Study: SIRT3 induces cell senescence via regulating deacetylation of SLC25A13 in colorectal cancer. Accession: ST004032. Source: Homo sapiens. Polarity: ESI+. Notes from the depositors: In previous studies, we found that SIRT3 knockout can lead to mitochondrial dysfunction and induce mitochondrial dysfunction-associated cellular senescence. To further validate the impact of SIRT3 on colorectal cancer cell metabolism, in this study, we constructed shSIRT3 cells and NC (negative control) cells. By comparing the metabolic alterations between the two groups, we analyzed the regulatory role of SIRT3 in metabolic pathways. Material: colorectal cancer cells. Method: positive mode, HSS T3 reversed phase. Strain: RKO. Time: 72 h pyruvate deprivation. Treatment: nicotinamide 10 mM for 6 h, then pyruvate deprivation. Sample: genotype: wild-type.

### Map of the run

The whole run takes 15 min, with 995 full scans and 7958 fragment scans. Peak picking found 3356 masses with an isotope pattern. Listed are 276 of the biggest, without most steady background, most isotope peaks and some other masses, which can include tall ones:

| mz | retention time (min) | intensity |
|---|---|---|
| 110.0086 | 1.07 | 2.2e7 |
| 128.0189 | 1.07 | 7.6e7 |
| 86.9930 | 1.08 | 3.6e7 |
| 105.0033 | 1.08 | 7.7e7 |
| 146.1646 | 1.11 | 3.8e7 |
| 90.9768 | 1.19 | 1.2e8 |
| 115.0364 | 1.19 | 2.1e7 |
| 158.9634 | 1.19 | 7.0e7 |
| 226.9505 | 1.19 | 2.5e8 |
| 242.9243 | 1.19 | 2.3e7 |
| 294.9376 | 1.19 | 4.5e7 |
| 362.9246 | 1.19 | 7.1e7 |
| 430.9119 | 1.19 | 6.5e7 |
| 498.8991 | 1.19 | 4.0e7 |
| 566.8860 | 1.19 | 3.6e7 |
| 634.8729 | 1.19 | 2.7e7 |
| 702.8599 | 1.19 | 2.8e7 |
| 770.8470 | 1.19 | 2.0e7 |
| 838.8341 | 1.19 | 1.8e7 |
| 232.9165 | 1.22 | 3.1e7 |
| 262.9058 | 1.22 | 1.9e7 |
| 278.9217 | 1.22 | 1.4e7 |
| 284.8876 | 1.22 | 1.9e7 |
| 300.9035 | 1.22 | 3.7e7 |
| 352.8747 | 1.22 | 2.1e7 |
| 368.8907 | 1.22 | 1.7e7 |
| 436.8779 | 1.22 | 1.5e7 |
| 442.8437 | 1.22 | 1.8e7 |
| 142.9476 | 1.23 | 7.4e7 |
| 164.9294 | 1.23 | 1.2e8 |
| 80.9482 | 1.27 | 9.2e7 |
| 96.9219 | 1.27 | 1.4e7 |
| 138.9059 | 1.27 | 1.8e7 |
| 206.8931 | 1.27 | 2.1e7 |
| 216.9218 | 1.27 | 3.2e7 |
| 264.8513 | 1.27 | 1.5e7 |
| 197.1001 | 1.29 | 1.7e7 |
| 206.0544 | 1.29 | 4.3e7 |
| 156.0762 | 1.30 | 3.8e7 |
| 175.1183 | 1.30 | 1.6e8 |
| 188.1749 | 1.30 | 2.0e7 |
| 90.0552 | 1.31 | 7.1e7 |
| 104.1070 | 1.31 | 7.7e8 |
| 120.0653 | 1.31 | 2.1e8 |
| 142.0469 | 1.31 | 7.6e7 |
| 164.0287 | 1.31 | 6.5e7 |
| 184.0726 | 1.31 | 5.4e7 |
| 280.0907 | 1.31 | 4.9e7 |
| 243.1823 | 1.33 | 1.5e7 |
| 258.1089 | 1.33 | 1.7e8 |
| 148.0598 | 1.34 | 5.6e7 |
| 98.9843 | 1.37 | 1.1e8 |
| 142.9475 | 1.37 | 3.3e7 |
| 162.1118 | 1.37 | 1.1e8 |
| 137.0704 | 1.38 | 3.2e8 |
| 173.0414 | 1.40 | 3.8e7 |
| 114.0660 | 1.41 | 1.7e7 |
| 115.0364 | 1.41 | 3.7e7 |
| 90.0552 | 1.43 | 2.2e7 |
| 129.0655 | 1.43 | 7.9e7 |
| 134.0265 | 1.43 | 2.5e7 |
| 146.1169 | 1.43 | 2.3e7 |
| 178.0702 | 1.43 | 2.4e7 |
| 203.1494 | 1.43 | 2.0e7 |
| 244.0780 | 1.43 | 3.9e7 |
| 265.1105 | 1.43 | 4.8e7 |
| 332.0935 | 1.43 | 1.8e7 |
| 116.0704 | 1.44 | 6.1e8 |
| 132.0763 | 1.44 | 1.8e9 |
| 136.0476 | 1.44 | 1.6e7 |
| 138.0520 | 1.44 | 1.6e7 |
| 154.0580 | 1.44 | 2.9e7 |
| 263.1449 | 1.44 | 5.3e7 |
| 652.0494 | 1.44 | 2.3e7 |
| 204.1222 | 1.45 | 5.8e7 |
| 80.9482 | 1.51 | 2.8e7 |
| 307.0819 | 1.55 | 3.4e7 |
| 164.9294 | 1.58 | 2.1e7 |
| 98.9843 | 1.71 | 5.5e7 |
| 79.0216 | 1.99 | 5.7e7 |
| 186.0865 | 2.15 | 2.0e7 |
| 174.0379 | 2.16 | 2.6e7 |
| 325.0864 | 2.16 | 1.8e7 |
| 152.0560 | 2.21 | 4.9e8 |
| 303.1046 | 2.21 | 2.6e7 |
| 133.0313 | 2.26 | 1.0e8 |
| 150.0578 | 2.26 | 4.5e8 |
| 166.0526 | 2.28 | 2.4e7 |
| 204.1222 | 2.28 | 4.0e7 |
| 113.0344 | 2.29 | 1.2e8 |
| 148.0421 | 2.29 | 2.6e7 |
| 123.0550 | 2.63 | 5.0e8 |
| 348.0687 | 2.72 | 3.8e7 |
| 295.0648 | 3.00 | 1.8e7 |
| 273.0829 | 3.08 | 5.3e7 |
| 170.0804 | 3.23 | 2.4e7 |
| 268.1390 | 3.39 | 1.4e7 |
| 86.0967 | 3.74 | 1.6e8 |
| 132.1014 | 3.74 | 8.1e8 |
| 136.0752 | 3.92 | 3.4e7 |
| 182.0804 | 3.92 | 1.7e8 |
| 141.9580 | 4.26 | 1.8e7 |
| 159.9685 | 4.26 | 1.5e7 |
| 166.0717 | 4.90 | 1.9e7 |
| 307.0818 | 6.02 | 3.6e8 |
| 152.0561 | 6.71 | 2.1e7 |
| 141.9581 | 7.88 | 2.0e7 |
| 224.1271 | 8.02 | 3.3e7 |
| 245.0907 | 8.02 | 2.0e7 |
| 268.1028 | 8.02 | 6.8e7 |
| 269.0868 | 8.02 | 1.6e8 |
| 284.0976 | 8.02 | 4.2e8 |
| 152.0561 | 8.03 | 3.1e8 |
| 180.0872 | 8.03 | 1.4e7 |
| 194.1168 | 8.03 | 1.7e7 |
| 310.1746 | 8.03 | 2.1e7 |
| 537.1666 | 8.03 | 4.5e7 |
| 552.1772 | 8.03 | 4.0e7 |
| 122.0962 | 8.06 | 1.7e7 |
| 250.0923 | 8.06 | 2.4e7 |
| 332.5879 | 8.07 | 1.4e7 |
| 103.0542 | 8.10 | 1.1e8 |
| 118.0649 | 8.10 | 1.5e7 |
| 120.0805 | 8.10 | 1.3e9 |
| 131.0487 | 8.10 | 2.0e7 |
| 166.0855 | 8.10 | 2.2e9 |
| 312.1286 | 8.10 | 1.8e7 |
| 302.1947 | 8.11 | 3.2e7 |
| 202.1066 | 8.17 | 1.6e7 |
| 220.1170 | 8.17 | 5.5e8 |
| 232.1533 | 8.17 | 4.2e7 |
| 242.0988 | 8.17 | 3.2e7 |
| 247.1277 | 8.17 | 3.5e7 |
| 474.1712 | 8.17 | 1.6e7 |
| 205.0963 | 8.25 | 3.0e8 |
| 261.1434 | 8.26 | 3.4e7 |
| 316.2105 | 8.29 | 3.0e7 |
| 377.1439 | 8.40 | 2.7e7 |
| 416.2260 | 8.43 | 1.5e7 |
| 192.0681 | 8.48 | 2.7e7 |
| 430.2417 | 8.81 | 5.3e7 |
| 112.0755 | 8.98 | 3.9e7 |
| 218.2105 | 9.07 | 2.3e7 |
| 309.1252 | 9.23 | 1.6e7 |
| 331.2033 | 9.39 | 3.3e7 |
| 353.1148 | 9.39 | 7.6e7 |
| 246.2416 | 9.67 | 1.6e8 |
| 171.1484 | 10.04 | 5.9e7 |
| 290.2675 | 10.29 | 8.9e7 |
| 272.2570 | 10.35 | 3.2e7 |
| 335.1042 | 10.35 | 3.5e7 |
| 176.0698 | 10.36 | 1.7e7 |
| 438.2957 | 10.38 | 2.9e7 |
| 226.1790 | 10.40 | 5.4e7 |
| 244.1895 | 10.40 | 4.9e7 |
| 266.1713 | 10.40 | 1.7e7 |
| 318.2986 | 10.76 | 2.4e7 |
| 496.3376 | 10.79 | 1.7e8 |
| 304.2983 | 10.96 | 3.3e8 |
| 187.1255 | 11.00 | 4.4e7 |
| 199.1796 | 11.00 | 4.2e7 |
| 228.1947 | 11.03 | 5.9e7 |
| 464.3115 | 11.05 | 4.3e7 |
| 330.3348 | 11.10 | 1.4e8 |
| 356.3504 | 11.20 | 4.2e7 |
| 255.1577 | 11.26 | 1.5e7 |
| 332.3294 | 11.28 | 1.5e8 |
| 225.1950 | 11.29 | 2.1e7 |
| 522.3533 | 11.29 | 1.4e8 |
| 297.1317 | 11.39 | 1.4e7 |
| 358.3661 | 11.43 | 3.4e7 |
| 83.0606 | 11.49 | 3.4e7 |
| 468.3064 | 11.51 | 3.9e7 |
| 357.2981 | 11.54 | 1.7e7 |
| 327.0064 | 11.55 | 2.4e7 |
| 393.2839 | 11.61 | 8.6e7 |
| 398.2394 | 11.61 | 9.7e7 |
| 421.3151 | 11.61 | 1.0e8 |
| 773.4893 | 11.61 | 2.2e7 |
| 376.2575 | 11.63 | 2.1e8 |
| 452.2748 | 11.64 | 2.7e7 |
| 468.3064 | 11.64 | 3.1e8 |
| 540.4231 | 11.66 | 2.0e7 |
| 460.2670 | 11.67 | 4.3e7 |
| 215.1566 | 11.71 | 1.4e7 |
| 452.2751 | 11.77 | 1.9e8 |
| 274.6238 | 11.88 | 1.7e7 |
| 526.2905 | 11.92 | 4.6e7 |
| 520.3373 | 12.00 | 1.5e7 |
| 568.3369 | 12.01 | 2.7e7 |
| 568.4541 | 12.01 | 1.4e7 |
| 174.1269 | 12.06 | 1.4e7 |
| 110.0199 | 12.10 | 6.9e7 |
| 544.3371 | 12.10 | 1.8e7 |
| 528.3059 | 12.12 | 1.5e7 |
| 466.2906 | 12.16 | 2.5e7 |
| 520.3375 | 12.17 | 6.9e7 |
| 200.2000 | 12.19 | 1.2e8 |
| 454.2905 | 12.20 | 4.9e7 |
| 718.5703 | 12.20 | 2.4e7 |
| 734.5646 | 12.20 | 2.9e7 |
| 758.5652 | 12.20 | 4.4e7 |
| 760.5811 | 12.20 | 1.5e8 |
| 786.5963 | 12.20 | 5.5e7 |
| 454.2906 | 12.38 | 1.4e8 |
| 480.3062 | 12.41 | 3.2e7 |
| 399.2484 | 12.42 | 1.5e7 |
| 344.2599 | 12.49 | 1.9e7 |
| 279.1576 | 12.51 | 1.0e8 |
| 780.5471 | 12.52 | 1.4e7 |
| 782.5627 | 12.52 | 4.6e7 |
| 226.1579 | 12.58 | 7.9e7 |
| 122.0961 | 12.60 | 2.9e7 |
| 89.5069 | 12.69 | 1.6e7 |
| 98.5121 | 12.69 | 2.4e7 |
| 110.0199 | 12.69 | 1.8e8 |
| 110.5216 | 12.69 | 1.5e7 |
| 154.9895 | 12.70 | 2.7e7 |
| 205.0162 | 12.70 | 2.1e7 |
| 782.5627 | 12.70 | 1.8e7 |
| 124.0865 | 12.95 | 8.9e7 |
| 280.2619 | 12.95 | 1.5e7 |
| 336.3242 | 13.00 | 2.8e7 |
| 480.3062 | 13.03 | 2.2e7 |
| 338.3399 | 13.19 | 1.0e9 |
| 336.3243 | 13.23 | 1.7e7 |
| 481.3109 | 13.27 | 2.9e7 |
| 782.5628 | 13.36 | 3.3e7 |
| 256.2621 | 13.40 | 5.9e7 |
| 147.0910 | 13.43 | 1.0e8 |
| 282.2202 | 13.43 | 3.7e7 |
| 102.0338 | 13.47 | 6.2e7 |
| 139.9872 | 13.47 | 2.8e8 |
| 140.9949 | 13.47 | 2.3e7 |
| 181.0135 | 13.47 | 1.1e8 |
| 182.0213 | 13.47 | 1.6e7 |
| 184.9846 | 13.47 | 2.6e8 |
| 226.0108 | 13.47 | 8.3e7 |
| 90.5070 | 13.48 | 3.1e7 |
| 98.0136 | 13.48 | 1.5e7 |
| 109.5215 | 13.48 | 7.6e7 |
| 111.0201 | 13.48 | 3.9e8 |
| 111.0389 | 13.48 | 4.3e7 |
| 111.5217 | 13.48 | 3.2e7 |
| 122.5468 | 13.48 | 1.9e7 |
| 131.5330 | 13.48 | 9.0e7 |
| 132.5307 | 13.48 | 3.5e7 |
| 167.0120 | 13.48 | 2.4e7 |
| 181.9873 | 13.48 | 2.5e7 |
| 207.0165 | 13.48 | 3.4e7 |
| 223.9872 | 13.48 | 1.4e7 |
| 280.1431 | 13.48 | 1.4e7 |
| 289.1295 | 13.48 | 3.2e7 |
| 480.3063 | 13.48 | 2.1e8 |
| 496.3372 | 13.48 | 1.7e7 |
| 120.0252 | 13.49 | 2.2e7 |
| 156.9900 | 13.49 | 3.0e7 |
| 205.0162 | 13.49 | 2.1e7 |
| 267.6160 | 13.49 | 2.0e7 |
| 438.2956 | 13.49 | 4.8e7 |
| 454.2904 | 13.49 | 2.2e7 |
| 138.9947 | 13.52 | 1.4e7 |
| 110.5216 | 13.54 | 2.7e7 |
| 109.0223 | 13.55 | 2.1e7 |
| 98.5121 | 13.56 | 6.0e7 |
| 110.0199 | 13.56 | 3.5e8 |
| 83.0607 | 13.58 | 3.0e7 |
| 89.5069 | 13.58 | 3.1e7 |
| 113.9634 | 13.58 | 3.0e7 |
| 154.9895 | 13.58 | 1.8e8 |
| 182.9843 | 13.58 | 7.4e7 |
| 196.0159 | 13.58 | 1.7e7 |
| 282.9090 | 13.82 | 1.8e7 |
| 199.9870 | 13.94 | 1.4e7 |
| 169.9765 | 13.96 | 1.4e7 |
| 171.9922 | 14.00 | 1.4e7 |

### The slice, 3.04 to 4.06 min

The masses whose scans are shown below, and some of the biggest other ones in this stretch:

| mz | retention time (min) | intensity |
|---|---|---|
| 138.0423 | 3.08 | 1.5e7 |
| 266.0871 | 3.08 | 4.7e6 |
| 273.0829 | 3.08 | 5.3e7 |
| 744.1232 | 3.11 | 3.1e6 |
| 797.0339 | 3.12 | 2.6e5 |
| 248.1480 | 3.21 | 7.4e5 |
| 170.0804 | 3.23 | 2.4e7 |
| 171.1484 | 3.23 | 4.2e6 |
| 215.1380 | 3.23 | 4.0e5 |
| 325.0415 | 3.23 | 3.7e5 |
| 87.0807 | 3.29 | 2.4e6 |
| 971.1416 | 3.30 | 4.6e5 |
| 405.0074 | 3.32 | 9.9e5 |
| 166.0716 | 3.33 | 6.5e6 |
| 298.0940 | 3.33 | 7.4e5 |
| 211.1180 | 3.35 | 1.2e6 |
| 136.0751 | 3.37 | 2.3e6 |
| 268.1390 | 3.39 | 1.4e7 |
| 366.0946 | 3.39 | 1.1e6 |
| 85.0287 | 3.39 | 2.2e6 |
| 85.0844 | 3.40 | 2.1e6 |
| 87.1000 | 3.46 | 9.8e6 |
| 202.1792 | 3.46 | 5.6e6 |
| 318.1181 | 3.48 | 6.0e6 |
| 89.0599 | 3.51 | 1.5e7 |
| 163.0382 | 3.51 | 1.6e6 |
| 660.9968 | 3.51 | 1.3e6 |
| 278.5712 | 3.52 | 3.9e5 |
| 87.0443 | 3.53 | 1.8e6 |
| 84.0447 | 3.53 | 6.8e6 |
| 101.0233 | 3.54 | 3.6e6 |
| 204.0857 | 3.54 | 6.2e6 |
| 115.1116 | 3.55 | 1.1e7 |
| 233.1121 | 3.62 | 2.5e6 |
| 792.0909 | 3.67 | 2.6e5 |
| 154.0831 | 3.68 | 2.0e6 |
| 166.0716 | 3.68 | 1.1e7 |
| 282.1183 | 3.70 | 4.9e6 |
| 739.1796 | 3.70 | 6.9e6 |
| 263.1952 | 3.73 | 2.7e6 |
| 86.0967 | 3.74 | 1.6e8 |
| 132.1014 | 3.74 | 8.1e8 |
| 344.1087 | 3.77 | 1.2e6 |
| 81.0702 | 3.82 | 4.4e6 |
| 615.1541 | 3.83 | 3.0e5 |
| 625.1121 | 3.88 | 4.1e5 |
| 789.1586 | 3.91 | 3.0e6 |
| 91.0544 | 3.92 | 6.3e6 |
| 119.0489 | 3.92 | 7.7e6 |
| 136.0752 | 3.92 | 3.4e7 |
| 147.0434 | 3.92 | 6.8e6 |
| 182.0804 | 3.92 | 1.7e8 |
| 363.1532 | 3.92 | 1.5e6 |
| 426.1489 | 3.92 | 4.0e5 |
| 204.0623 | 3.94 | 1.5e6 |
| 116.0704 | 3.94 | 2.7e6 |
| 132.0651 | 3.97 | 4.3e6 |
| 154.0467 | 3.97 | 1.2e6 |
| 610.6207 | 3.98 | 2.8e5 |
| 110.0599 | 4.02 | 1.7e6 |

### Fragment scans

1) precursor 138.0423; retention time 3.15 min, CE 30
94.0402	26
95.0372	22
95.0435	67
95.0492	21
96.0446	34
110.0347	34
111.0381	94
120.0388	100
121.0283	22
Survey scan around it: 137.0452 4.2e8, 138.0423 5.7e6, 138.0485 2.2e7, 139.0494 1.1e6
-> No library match. No formula scored well. Fragments with one fitting formula: 110.0347 C4H4N3O+, 96.0446 C5H6NO+, 94.0402 C4H4N3+. The spectrum may be mixed.

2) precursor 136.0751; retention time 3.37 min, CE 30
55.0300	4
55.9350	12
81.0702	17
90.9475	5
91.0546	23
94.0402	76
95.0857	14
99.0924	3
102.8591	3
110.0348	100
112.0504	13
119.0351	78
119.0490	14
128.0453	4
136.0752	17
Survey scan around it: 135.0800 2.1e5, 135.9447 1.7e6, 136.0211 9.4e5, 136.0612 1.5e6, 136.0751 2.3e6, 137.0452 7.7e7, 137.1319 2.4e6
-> The ion is C8H10NO+. May be an in-source fragment. The spectrum may be mixed.

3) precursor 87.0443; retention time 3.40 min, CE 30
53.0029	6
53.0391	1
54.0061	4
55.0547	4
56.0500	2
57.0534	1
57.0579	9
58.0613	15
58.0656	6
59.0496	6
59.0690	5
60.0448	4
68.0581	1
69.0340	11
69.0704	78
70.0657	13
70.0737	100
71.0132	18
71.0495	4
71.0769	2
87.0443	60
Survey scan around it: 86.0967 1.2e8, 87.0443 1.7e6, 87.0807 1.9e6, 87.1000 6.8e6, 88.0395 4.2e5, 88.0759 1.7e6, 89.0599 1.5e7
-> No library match. No formula scored well. Fragments with one fitting formula: 71.0132 C3H3O2+, 69.0340 C4H5O+, 59.0496 C3H7O+. The spectrum may be mixed.

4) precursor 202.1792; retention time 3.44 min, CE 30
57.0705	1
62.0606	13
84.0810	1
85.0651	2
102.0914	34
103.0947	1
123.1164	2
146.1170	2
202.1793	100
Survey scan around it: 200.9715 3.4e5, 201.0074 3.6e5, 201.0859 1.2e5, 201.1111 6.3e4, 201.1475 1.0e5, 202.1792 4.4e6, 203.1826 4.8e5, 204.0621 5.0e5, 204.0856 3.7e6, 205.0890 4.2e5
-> [M+H]+ of C11H23NO2, probably 4-Hydroxy-1-(2-hydroxyethyl)-2,2,6,6-tetramethylpiperidine, CC1(C)CC(O)CC(C)(C)N1CCO. Likely class: Piperidines.
Peak formulas, by exact mass: m/z 62.0606 C2H8NO+; m/z 85.0651 C5H9O+; m/z 102.0914 C5H12NO+; m/z 123.1164 C9H15+; m/z 146.1170 C7H16NO2+; m/z 202.1793 C11H24NO2+ (precursor)
Candidates for C11H23NO2 [M+H]+, with the chance of each: 4-Hydroxy-1-(2-hydroxyethyl)-2,2,6,6-tetramethylpiperidine, CC1(C)CC(O)CC(C)(C)N1CCO, p=0.78; 1-(2-hydroxyethyl)-2,2,5,6-tetramethylpiperidin-4-ol, CC1C(O)CC(C)(C)N(CCO)C1C, p=0.04; 1-(2-hydroxyethyl)-2,2,5,5-tetramethylpiperidin-4-ol, CC1(C)CN(CCO)C(C)(C)CC1O, p=0.04; other, p=0.14

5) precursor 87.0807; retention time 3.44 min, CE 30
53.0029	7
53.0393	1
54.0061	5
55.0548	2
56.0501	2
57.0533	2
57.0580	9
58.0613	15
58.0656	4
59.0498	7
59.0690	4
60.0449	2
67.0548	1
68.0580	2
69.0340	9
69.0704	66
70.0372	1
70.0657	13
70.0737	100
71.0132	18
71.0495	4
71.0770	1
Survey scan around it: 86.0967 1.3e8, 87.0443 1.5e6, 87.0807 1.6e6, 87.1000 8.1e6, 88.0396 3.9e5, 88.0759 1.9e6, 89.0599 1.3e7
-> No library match. No formula scored well. Losses from the precursor: H2O to 69.0704. Fragments with one fitting formula: 69.0704 C5H9+. The spectrum may be mixed.

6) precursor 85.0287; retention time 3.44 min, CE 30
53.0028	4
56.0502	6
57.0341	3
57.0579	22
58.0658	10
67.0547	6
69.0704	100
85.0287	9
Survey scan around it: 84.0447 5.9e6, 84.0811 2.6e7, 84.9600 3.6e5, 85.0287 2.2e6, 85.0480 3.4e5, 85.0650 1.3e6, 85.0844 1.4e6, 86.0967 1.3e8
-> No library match. No formula scored well. The spectrum may be mixed.

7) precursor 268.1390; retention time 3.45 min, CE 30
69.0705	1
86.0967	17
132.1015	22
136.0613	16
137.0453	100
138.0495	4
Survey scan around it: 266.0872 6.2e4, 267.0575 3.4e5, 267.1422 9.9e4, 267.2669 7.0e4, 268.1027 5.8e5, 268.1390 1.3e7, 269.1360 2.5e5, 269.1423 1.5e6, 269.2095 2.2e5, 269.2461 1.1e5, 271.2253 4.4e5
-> Likely formula C11H17N5O3 ([M+H]+, ion C11H18N5O3+). Likely class: Carboxylic acids and derivatives.
Peak formulas, by exact mass: m/z 86.0967 C5H12N+; m/z 132.1015 C6H14NO2+; m/z 136.0613 C5H6N5+; m/z 137.0453 C5H5N4O+

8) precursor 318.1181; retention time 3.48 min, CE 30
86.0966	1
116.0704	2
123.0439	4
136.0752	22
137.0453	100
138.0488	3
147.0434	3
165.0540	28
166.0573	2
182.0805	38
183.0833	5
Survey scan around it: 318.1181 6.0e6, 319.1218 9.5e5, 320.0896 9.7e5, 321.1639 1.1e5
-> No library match. Formula candidates: C14H16N5O4+, score 0.83; C14H24NO3S2+, score 0.17. The first would be C14H15N5O4 as [M+H]+. If C14H16N5O4+: fragments: 182.0805 C9H12NO3+, 165.0540 C9H9O3+, 137.0453 C5H5N4O+, 136.0752 C8H10NO+.

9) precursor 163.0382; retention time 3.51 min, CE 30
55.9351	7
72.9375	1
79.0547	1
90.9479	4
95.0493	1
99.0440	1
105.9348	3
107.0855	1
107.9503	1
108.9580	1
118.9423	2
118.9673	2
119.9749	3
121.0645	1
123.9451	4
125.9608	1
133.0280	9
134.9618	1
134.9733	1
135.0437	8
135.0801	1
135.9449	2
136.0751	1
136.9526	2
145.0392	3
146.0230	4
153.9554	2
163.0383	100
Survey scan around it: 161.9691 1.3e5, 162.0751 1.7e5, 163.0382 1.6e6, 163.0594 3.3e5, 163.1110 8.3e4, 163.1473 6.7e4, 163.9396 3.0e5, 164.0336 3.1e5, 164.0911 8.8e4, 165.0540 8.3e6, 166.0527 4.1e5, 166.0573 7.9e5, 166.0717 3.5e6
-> The ion is C9H7O3+.

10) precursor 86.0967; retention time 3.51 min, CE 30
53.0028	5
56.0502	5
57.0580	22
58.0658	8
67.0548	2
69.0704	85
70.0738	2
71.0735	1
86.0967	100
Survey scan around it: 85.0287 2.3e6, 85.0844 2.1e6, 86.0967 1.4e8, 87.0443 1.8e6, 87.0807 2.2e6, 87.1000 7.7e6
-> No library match. No formula scored well. Losses from the precursor: NH3 to 69.0704. Fragments with one fitting formula: 69.0704 C5H9+.

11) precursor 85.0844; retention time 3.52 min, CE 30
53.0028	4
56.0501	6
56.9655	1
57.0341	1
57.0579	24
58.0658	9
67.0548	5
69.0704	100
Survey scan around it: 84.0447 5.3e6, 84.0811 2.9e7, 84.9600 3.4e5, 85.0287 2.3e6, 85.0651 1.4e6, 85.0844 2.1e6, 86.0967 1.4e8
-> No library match. No formula scored well. The spectrum may be mixed.

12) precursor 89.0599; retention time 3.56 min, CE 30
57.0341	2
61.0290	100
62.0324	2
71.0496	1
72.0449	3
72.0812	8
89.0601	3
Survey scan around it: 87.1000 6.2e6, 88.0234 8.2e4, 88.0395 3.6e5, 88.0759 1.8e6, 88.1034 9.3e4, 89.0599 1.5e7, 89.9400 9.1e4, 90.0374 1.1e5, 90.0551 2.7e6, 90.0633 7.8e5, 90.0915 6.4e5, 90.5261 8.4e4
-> Likely formula C4H8O2 ([M+H]+, ion C4H9O2+).
Peak formulas, by exact mass: m/z 61.0290 C2H5O2+; m/z 89.0601 C4H9O2+ (precursor)
Candidates for C4H8O2 [M+H]+, with the chance of each: Ethyl acetate, CCOC(C)=O, p=0.41; 2-methoxy-3-methyloxirane, COC1OC1C, p=0.05; 2-methyloxetan-2-ol, CC1(O)CCO1, p=0.04; other, p=0.50

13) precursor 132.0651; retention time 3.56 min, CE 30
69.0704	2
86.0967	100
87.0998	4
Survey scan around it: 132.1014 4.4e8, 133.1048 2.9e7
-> Ion formula probably C5H10NO3+. Much of the strong signal is not assigned to this ion. The spectrum may be mixed.

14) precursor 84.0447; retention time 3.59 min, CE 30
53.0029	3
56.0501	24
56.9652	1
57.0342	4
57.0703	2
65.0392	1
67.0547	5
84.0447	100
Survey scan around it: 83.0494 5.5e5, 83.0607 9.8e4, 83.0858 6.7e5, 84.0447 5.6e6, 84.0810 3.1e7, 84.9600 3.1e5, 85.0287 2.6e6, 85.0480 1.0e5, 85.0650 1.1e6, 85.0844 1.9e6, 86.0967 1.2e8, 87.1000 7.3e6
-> Likely formula C4H5NO ([M+H]+, ion C4H6NO+). The spectrum may be mixed.
Peak formulas, by exact mass: m/z 53.0029 C3HO+; m/z 56.0501 C3H6N+; m/z 57.0342 C3H5O+; m/z 84.0447 C4H6NO+ (precursor)

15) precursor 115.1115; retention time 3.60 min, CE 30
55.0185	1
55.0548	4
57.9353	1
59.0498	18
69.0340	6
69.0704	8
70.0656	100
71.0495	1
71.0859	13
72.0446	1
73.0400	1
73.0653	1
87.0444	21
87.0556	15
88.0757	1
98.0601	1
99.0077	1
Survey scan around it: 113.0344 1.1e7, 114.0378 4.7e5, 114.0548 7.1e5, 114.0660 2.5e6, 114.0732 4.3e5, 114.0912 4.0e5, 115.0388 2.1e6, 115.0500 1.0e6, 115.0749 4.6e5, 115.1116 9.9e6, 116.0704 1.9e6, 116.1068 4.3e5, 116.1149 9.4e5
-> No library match. No formula scored well. Losses from the precursor: C4H8 to 59.0498. Fragments with one fitting formula: 71.0859 C5H11+, 70.0656 C4H8N+, 69.0704 C5H9+.

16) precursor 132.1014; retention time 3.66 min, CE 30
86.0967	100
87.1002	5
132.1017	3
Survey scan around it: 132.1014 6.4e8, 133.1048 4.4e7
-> [M+H]+ of C6H13NO2; a weak lead is Leucine, CC(C)CC(N)C(=O)O or something close to it. Likely class: Carboxylic acids and derivatives.
Peak formulas, by exact mass: m/z 86.0967 C5H12N+; m/z 132.1017 C6H14NO2+ (precursor)

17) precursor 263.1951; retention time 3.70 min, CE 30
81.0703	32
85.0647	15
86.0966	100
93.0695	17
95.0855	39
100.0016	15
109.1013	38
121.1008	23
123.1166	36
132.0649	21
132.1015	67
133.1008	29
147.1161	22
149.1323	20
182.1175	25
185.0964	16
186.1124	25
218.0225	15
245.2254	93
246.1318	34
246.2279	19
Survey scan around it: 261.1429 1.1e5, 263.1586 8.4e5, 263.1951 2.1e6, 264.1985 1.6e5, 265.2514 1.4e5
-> Elutes with scan 16, and the two masses fit one molecule, C6H13NO2, as [M+H]+ there and [2M+H]+ here. That would make the ion C12H27N2O4+.
Peak formulas, by exact mass: m/z 81.0703 C6H9+; m/z 85.0647 C5H9O+; m/z 86.0966 C5H12N+; m/z 93.0695 C7H9+; m/z 95.0855 C7H11+; m/z 109.1013 C8H13+; m/z 121.1008 C9H13+; m/z 123.1166 C9H15+; m/z 132.0649 C5H10NO3+; m/z 132.1015 C6H14NO2+; m/z 133.1008 C10H13+; m/z 147.1161 C11H15+; m/z 149.1323 C11H17+; m/z 182.1175 C10H16NO2+; m/z 186.1124 C9H16NO3+

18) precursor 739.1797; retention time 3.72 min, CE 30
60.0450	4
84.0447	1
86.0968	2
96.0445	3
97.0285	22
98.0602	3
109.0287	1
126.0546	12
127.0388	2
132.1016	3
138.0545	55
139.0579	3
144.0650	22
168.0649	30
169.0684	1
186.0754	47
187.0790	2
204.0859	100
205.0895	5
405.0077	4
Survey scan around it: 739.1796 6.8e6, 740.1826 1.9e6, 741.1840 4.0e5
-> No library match. No formula scored well. Fragments with one fitting formula: 144.0650 C6H10NO3+, 126.0546 C6H8NO2+, 97.0285 C5H5O2+.

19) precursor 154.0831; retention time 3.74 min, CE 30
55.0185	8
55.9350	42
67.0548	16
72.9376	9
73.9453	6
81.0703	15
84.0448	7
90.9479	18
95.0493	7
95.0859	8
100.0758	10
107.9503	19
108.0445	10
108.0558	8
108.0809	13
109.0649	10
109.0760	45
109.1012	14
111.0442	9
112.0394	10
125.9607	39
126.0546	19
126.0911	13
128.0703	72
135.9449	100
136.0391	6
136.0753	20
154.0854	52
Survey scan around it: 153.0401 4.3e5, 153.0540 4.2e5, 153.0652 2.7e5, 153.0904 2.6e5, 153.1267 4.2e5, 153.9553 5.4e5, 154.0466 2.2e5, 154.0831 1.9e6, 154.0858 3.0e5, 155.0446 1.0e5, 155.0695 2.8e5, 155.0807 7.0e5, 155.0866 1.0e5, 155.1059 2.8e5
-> Appears at about the same time as scan 16, and together they fit one molecule, C6H13NO2, as [M+H]+ there and [M+Na]+ here. The ion is then C6H13NNaO2+.

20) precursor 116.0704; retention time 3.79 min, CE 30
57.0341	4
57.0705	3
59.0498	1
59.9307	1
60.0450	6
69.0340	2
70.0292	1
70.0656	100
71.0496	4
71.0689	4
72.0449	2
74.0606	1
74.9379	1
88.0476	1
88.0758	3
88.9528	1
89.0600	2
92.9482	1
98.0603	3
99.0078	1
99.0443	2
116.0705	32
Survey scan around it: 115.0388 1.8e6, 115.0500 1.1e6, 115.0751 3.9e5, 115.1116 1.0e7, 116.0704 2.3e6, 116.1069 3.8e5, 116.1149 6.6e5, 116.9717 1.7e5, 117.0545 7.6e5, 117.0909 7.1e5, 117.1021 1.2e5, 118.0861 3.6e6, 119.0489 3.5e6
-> [M+H]+ of C5H9NO2, probably Proline, O=C(O)C1CCCN1. Likely class: Carboxylic acids and derivatives.
Peak formulas, by exact mass: m/z 60.0450 C2H6NO+; m/z 70.0656 C4H8N+ pyrrolinium (proline/pyrrolidine immonium); m/z 116.0705 C5H10NO2+ (precursor)
Candidates for C5H9NO2 [M+H]+, with the chance of each: Proline, O=C(O)C1CCCN1, p=0.88; other, p=0.12

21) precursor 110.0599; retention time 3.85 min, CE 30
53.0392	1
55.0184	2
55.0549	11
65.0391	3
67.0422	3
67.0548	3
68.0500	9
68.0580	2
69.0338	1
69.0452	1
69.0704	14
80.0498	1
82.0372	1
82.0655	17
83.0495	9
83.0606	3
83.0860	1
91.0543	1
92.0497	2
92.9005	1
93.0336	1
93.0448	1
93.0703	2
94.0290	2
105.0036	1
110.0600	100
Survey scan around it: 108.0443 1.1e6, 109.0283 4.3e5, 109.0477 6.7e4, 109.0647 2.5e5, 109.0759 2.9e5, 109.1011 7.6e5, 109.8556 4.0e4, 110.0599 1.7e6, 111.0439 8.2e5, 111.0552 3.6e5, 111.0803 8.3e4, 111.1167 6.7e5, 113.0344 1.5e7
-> Likely formula C6H7NO ([M+H]+, ion C6H8NO+).
Peak formulas, by exact mass: m/z 55.0184 C3H3O+; m/z 55.0549 C4H7+; m/z 65.0391 C5H5+; m/z 67.0548 C5H7+; m/z 68.0500 C4H6N+; m/z 69.0338 C4H5O+; m/z 80.0498 C5H6N+; m/z 82.0655 C5H8N+; m/z 83.0495 C5H7O+; m/z 92.0497 C6H6N+; m/z 93.0336 C6H5O+; m/z 94.0290 C5H4NO+; m/z 110.0600 C6H8NO+ (precursor)

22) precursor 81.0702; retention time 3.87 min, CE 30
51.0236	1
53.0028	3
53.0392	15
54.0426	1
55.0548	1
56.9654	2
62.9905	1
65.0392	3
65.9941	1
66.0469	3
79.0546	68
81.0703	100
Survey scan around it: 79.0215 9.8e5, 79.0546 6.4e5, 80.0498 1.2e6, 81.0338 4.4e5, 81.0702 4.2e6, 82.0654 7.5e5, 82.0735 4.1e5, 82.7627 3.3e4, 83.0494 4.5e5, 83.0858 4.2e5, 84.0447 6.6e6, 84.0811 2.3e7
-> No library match. No formula scored well. Losses from the precursor: C2H4 to 53.0392. Fragments with one fitting formula: 79.0546 C6H7+.

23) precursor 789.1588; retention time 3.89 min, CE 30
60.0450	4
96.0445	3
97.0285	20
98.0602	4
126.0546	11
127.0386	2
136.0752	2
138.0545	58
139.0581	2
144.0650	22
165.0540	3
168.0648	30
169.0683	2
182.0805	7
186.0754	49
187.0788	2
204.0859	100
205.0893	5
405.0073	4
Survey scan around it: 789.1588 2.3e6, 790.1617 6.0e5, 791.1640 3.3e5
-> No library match. No formula scored well. Fragments with one fitting formula: 144.0650 C6H10NO3+, 126.0546 C6H8NO2+, 97.0285 C5H5O2+.

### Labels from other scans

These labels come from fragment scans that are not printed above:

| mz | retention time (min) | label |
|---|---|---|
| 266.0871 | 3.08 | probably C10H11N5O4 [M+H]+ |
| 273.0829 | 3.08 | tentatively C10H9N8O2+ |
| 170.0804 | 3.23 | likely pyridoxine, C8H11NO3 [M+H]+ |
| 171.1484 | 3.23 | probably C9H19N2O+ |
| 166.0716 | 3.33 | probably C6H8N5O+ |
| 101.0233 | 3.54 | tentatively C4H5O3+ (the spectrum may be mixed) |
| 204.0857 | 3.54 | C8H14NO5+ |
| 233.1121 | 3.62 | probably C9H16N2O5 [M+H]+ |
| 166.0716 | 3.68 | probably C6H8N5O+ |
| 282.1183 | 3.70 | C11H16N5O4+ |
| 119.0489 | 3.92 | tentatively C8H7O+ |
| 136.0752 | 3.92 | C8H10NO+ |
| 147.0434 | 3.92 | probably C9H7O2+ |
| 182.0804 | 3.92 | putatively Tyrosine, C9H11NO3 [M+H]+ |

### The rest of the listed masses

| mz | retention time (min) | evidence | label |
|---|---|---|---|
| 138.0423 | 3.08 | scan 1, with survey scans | probably an isotope peak of 137.0452 |
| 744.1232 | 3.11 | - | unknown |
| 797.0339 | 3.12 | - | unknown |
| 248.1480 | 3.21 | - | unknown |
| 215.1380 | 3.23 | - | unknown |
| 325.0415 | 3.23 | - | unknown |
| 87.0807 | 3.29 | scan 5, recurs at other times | unknown (perhaps background, or a peak's tail) |
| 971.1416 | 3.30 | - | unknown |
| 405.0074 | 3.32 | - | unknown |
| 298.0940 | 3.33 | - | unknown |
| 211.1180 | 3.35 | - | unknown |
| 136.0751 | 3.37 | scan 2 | probably C8H10NO+ (the spectrum may be mixed) |
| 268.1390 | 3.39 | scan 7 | probably C11H17N5O3 [M+H]+ |
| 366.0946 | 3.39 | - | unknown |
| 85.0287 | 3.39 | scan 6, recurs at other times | unknown (perhaps background, or a peak's tail) |
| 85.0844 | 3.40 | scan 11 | unknown |
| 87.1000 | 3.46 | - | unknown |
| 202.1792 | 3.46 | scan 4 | likely 4-Hydroxy-1-(2-hydroxyethyl)-2,2,6,6-tetramethylpiperidine, C11H23NO2 [M+H]+, usually a lab contaminant |
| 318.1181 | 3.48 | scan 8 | unknown |
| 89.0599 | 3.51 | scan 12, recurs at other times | probably C4H8O2 [M+H]+ (perhaps background, or a peak's tail) |
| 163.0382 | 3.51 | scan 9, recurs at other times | probably C9H7O3+ (perhaps background, or a peak's tail) |
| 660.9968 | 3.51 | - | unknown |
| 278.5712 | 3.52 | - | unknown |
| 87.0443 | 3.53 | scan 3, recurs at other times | unknown (perhaps background, or a peak's tail) |
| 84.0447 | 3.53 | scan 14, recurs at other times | probably C4H5NO [M+H]+ (the spectrum may be mixed) (perhaps background, or a peak's tail) |
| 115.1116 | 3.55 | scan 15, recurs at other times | unknown (perhaps background, or a peak's tail) |
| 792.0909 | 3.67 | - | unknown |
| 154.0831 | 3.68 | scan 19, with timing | probably [M+Na]+ of the molecule that gives 132.1014 (tentatively Leucine or an isomer) |
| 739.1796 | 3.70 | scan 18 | unknown |
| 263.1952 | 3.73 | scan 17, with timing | probably [2M+H]+ of the molecule that gives 132.1014 (tentatively Leucine or an isomer) |
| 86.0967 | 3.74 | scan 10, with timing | probably an in-source fragment of the molecule that gives 132.1014 (tentatively Leucine or an isomer) |
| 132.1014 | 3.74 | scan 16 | tentatively Leucine or an isomer, C6H13NO2 [M+H]+ |
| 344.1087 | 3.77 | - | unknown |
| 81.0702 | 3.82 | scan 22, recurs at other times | unknown (perhaps background, or a peak's tail) |
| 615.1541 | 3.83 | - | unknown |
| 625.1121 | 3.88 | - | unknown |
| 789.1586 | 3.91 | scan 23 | unknown |
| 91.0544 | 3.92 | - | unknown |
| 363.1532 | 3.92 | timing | probably [2M+H]+ of the molecule that gives 182.0804 (putatively Tyrosine) |
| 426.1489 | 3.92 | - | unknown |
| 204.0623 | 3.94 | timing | probably [M+Na]+ of the molecule that gives 182.0804 (putatively Tyrosine) |
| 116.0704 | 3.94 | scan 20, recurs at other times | likely Proline, C5H9NO2 [M+H]+ (perhaps background, or a peak's tail) |
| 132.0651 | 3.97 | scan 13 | tentatively C5H10NO3+ (the spectrum may be mixed) |
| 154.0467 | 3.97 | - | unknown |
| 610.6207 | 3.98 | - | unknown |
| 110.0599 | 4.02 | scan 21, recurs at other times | probably C6H7NO [M+H]+ (perhaps background, or a peak's tail) |

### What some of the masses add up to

- At 3.74 min, 4 masses probably come from one molecule, tentatively Leucine or an isomer (C6H13NO2): 132.1014 [M+H]+, 154.0831 [M+Na]+, 263.1952 [2M+H]+ and 86.0967 fragment.
- At 3.92 min, 3 masses probably come from one molecule, putatively Tyrosine (C9H11NO3): 182.0804 [M+H]+, 204.0623 [M+Na]+ and 363.1532 [2M+H]+.